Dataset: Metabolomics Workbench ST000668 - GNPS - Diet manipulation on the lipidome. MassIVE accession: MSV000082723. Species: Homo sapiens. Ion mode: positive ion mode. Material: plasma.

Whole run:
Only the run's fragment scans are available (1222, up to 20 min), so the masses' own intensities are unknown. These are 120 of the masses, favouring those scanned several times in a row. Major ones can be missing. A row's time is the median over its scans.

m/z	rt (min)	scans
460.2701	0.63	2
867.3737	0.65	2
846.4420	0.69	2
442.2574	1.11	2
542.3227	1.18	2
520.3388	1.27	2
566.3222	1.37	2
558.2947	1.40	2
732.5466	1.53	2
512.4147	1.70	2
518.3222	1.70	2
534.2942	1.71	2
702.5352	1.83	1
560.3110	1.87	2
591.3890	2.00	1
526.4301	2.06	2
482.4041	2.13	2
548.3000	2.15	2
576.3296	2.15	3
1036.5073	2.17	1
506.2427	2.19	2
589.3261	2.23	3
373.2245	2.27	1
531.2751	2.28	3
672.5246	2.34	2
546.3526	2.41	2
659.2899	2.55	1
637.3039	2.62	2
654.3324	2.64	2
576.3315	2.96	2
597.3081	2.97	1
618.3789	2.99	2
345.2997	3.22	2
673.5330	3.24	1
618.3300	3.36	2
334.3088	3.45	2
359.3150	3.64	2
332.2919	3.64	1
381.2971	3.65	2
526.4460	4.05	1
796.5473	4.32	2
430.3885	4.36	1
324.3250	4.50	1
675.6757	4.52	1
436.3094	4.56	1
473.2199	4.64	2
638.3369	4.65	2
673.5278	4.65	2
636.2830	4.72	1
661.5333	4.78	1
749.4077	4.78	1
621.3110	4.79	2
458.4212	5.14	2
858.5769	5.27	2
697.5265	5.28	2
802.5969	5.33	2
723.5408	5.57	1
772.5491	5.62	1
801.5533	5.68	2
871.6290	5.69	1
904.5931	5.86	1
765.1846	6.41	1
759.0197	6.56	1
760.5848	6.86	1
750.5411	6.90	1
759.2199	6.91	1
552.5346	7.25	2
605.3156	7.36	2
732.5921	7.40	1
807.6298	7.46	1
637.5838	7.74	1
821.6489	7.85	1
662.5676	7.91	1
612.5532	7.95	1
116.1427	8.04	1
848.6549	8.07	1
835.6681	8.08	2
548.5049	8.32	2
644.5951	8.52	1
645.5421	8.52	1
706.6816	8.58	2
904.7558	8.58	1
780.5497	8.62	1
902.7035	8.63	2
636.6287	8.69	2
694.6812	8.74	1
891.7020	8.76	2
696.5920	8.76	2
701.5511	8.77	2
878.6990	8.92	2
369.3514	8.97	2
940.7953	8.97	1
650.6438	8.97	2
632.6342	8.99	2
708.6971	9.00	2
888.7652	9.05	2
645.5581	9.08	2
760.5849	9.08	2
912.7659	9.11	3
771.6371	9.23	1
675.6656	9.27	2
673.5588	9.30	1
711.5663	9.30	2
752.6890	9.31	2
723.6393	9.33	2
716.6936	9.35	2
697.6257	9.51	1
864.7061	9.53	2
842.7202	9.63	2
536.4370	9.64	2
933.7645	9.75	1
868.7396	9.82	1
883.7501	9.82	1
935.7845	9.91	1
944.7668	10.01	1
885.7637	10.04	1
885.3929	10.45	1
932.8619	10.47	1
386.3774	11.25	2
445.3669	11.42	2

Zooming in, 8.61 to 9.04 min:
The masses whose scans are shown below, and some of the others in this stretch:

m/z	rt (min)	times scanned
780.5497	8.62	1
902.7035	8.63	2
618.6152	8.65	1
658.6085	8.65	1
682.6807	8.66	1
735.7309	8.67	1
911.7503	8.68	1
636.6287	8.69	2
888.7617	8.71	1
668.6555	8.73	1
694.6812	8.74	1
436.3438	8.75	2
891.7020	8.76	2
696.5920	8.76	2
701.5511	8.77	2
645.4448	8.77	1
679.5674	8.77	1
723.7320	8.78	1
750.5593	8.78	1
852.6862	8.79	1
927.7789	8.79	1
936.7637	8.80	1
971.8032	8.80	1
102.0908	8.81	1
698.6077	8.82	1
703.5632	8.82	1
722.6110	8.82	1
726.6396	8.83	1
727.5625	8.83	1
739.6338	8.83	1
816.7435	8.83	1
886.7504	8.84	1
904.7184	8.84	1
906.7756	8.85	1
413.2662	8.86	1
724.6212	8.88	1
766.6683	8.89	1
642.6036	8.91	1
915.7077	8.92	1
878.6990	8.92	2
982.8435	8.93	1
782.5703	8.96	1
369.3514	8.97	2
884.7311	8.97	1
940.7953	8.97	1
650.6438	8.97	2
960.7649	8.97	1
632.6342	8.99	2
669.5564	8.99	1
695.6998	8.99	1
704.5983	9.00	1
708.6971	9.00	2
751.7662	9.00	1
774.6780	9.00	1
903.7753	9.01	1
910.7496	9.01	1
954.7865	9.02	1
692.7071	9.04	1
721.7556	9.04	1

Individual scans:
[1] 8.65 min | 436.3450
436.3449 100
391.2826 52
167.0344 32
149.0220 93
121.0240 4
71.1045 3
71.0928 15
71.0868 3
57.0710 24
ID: Ion formula C26H46NO4+; adduct and structure open. A better scan would help confirm this.

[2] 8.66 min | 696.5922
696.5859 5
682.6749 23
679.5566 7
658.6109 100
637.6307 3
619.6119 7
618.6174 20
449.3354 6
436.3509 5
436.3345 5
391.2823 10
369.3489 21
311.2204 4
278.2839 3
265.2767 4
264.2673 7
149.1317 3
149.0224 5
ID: Tentative composition C45H78NO4+. A better scan would help confirm this. Some main peaks are unassigned, so the spectrum may be mixed.

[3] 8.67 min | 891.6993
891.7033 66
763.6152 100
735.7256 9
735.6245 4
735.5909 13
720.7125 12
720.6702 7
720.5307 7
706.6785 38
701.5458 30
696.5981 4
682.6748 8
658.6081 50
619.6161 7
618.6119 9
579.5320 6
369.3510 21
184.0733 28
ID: Tentative composition C55H96NaO7+. This ion alone may not settle the call. Confidence 0.57.
Fragment ions: 701.5458 C45H74NaO4+; 891.7033 C55H96NaO7+ precursor

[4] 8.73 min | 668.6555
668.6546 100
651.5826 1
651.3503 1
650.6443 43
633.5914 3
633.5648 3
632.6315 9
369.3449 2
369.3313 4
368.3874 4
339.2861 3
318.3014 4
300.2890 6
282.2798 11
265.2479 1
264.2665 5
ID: Tentatively the lipid Cer 42:0;O3 (C42H85NO4, [M+H]+). Confidence 0.65.
Fragment ions: 282.2798 C18H36NO+; 300.2890 C18H38NO2+; 318.3014 C18H40NO3+; 368.3874 C24H50NO+; 632.6315 C42H82NO2+ (2 H2O lost); 650.6443 C42H84NO3+ (H2O lost); 668.6546 C42H86NO4+ precursor

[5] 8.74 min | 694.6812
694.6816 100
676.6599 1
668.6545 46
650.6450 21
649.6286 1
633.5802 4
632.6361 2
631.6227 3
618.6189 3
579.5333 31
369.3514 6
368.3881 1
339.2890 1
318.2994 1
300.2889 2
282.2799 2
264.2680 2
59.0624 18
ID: Reads as inorganic or metal-containing ion. Confidence 0.80.

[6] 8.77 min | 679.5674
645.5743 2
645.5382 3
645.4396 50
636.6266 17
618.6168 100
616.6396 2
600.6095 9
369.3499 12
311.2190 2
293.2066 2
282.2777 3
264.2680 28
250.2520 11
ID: Ion formula C45H75O4+; adduct and structure open. A better scan would help confirm this. Some main peaks are unassigned, so the spectrum may be mixed.

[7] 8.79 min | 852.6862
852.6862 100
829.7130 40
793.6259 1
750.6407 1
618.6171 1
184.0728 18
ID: Tentative composition C50H95NO7P+. A better scan would help confirm this.

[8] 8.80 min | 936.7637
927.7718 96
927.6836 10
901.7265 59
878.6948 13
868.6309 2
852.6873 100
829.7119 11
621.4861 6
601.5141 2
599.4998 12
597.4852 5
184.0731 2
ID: Tentative composition C59H102NO7+. A better scan would help confirm this. Confidence 0.72.
Fragment ions: 597.4852 C39H65O4+; 621.4861 C41H65O4+; 829.7119 C52H95NO6+•; 852.6873 C57H90NO4+; 878.6948 C56H94O7+•; 901.7265 C59H97O6+ (H2O + NH3 lost)

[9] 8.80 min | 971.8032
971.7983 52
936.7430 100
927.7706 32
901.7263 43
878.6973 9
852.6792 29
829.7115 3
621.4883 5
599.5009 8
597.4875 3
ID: Tentative composition C59H107N2O8+. This ion alone may not settle the call. Confidence 0.50.
Fragment ions: 852.6792 C54H92O7+•; 901.7263 C54H97N2O8+ (C5H10 lost); 927.7706 C57H103N2O7+ (C2H4O lost); 971.7983 C59H107N2O8+ precursor

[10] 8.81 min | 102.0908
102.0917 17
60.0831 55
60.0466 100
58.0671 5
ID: Tentative composition C5H12NO+. Some main peaks are unassigned, so the spectrum may be mixed.

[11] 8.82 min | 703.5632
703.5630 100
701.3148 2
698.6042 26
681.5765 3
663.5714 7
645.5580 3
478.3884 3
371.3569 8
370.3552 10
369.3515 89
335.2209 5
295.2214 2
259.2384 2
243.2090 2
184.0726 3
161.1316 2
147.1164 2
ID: Tentative composition C45H76NaO4+. Confidence 0.57.
Fragment ions: 369.3515 C27H45+; 703.5630 C45H76NaO4+ precursor

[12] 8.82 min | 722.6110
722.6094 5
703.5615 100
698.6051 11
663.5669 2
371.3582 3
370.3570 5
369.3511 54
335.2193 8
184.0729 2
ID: Tentative composition C47H80NO4+. A better scan would help confirm this. Some main peaks are unassigned, so the spectrum may be mixed.

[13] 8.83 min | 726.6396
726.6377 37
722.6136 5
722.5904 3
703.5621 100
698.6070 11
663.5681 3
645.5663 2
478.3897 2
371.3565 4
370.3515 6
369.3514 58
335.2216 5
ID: Tentative composition C47H84NO4+. A better scan would help confirm this.

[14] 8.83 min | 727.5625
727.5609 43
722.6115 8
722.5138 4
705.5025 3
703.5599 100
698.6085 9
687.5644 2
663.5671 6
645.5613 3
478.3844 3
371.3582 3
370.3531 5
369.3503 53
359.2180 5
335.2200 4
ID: Tentative composition C47H76NaO4+. This ion alone may not settle the call.

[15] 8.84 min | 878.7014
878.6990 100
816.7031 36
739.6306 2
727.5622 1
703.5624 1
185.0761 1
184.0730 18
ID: Tentative composition C52H97NO7P+. Confidence 0.59.
Fragment ions: 184.0730 C5H15NO4P+; 878.6990 C52H97NO7P+ precursor

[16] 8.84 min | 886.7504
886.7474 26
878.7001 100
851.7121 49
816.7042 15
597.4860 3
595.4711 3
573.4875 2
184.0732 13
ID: Ion formula C55H100NO7+; adduct and structure open. A better scan would help confirm this.

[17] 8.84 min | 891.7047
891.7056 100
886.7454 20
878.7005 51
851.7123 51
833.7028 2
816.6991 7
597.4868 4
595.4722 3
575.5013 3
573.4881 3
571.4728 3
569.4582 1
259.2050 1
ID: Tentative composition C55H96NaO7+.
Fragment ions: 878.7005 C54H95NaO7+•; 891.7056 C55H96NaO7+ precursor

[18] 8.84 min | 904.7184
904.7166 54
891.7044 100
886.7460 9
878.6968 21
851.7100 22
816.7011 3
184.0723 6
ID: Tentatively the lipid PC O-46:6 (C54H98NO7P, [M+H]+). A better scan would help confirm this. Confidence 0.63.
Fragment ions: 184.0723 C5H15NO4P+; 851.7100 C51H98NO6P+•; 878.6968 C52H97NO7P+ (C2H2 lost); 891.7044 C53H98NO7P+•; 904.7166 C54H99NO7P+ precursor

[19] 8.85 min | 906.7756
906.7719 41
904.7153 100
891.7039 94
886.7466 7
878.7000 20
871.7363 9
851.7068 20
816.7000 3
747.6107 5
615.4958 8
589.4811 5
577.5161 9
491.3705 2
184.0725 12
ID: Ion formula C55H104NO8+; adduct and structure open. A better scan would help confirm this. Some main peaks are unassigned, so the spectrum may be mixed.

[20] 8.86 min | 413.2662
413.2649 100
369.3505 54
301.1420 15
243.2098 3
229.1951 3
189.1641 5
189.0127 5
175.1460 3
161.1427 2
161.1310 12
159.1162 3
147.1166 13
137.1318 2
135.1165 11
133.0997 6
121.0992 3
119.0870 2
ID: C24H38NaO4+; most likely C24H38O4 as [M+Na]+. No structure assigned. Confidence 0.74.
Fragment ions: 135.1165 C10H15+; 147.1166 C11H15+; 159.1162 C12H15+; 189.1641 C14H21+; 229.1951 C17H25+; 243.2098 C18H27+; 301.1420 C16H22NaO4+; 413.2649 C24H38NaO4+ precursor

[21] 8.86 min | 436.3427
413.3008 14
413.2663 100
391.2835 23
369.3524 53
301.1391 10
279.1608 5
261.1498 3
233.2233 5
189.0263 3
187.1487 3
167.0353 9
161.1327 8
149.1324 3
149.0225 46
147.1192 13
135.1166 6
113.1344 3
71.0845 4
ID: Ion formula C26H46NO4+; adduct and structure open. A better scan would help confirm this. Some main peaks are unassigned, so the spectrum may be mixed.

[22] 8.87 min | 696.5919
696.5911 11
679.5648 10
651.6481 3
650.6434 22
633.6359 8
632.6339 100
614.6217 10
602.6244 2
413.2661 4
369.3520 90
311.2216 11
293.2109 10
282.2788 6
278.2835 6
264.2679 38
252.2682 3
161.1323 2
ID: Ion formula C45H78NO4+; adduct and structure open. A better scan would help confirm this. Confidence 0.96.
Fragment ions: 264.2679 C18H34N+; 278.2835 C19H36N+; 282.2788 C18H36NO+; 293.2109 C18H29O3+; 311.2216 C18H31O4+; 369.3520 C27H45+; 679.5648 C45H75O4+ (NH3 lost); 696.5911 C45H78NO4+ precursor

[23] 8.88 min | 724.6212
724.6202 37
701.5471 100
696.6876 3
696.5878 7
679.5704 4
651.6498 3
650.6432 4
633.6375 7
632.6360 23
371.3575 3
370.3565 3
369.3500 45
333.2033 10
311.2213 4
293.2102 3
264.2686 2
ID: C47H82NO4+; most likely C47H78O4 as [M+NH4]+. No structure assigned.

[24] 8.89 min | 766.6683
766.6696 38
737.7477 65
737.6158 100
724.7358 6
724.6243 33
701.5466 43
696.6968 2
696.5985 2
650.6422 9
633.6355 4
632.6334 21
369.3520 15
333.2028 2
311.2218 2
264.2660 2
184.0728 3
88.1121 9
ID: Losses from the precursor: C3H6 to 724.6243. Low-mass fragments fit 88.1121 C5H14N+.

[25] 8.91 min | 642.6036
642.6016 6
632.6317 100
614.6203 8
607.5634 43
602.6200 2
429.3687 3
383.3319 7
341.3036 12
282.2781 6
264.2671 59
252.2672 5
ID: Ion formula C39H80NO5+; adduct and structure open. Confidence 1.00.
Fragment ions: 252.2672 C17H34N+; 264.2671 C18H34N+; 282.2781 C18H36NO+; 341.3036 C21H41O3+; 607.5634 C39H75O4+ (H2O + NH3 lost); 642.6016 C39H80NO5+ precursor

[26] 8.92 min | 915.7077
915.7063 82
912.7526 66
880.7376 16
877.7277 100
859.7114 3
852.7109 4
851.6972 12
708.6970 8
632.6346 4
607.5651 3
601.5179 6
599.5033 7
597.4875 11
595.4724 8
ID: Tentative composition C57H96NaO7+. This ion alone may not settle the call. Some main peaks are unassigned, so the spectrum may be mixed.

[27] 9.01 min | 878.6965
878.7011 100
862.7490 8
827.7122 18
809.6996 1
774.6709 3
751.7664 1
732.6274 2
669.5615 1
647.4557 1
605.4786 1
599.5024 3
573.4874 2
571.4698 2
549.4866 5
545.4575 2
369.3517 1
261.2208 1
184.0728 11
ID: ether phosphatidylcholine; PC O-44:5; C52H96NO7P; [M+H]+.
Fragment ions: 184.0728 C5H15NO4P+; 261.2208 C18H29O+; 369.3517 C27H45+; 545.4575 C35H61O4+; 549.4866 C35H65O4+; 571.4698 C37H63O4+; 573.4874 C37H65O4+; 599.5024 C39H67O4+; 774.6709 C45H93NO6P+; 878.7011 C52H97NO7P+ precursor

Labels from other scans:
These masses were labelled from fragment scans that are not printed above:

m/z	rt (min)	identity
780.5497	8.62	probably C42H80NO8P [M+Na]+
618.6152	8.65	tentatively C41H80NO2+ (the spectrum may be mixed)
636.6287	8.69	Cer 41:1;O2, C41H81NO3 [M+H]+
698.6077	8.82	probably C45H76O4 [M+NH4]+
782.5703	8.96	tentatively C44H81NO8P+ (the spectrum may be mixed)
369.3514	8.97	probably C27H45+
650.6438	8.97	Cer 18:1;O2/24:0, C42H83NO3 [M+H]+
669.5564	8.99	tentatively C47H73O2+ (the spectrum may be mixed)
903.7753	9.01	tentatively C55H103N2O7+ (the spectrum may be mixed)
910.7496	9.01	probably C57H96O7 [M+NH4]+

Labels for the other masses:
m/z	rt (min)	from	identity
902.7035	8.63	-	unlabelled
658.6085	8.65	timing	probably [M+Na]+ of the molecule that gives 636.6287 (Cer 41:1;O2)
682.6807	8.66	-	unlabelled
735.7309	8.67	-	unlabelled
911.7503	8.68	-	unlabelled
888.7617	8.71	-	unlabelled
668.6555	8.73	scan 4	tentatively Cer 42:0;O3, C42H85NO4 [M+H]+
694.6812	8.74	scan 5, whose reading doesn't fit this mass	unlabelled
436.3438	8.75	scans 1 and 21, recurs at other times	probably C26H46NO4+ (perhaps background, or a peak's tail)
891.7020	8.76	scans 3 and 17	tentatively C55H96NaO7+
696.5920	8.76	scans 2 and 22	tentatively C45H78NO4+ (the spectrum may be mixed)
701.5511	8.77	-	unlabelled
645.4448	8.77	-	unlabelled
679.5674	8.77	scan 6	probably C45H75O4+ (the spectrum may be mixed)
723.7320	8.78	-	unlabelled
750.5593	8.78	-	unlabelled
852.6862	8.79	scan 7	tentatively C50H95NO7P+
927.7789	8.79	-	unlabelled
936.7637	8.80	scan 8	tentatively C59H102NO7+
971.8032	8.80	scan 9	tentatively C59H107N2O8+
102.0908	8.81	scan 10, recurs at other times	tentatively C5H12NO+ (the spectrum may be mixed) (perhaps background, or a peak's tail)
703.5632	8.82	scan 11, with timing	probably [M+Na]+ of the molecule that gives 698.6077 (C45H76O4)
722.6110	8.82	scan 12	tentatively C47H80NO4+ (the spectrum may be mixed)
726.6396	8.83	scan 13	tentatively C47H84NO4+
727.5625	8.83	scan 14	tentatively C47H76NaO4+
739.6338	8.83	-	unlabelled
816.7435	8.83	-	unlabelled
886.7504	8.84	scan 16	probably C55H100NO7+
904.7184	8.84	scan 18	tentatively PC O-46:6, C54H98NO7P [M+H]+
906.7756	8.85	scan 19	probably C55H104NO8+ (the spectrum may be mixed)
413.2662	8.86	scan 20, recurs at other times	probably C24H38O4 [M+Na]+ (perhaps background, or a peak's tail)
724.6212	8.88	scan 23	probably C47H78O4 [M+NH4]+
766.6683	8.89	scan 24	unlabelled
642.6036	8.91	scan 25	C39H80NO5+
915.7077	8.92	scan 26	tentatively C57H96NaO7+ (the spectrum may be mixed)
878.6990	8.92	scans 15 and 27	PC O-44:5, C52H96NO7P [M+H]+
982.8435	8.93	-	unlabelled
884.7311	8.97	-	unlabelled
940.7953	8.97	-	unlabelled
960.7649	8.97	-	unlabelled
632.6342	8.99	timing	probably [M+H-H2O]+ of the molecule that gives 650.6438 (Cer 18:1;O2/24:0)
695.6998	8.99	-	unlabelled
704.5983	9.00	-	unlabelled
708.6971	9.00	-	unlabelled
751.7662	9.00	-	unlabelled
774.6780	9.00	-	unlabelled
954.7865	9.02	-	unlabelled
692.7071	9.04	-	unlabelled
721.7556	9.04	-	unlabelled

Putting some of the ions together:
- At 8.69 min, 2 masses probably come from one molecule, Cer 41:1;O2 (C41H81NO3): 636.6287 [M+H]+ and 658.6085 [M+Na]+.
- At 8.82 min, 2 masses probably come from one molecule, C45H76O4: 698.6077 [M+NH4]+ and 703.5632 [M+Na]+.
- At 8.97 min, 2 masses probably come from one molecule, Cer 18:1;O2/24:0 (C42H83NO3): 650.6438 [M+H]+ and 632.6342 [M+H-H2O]+.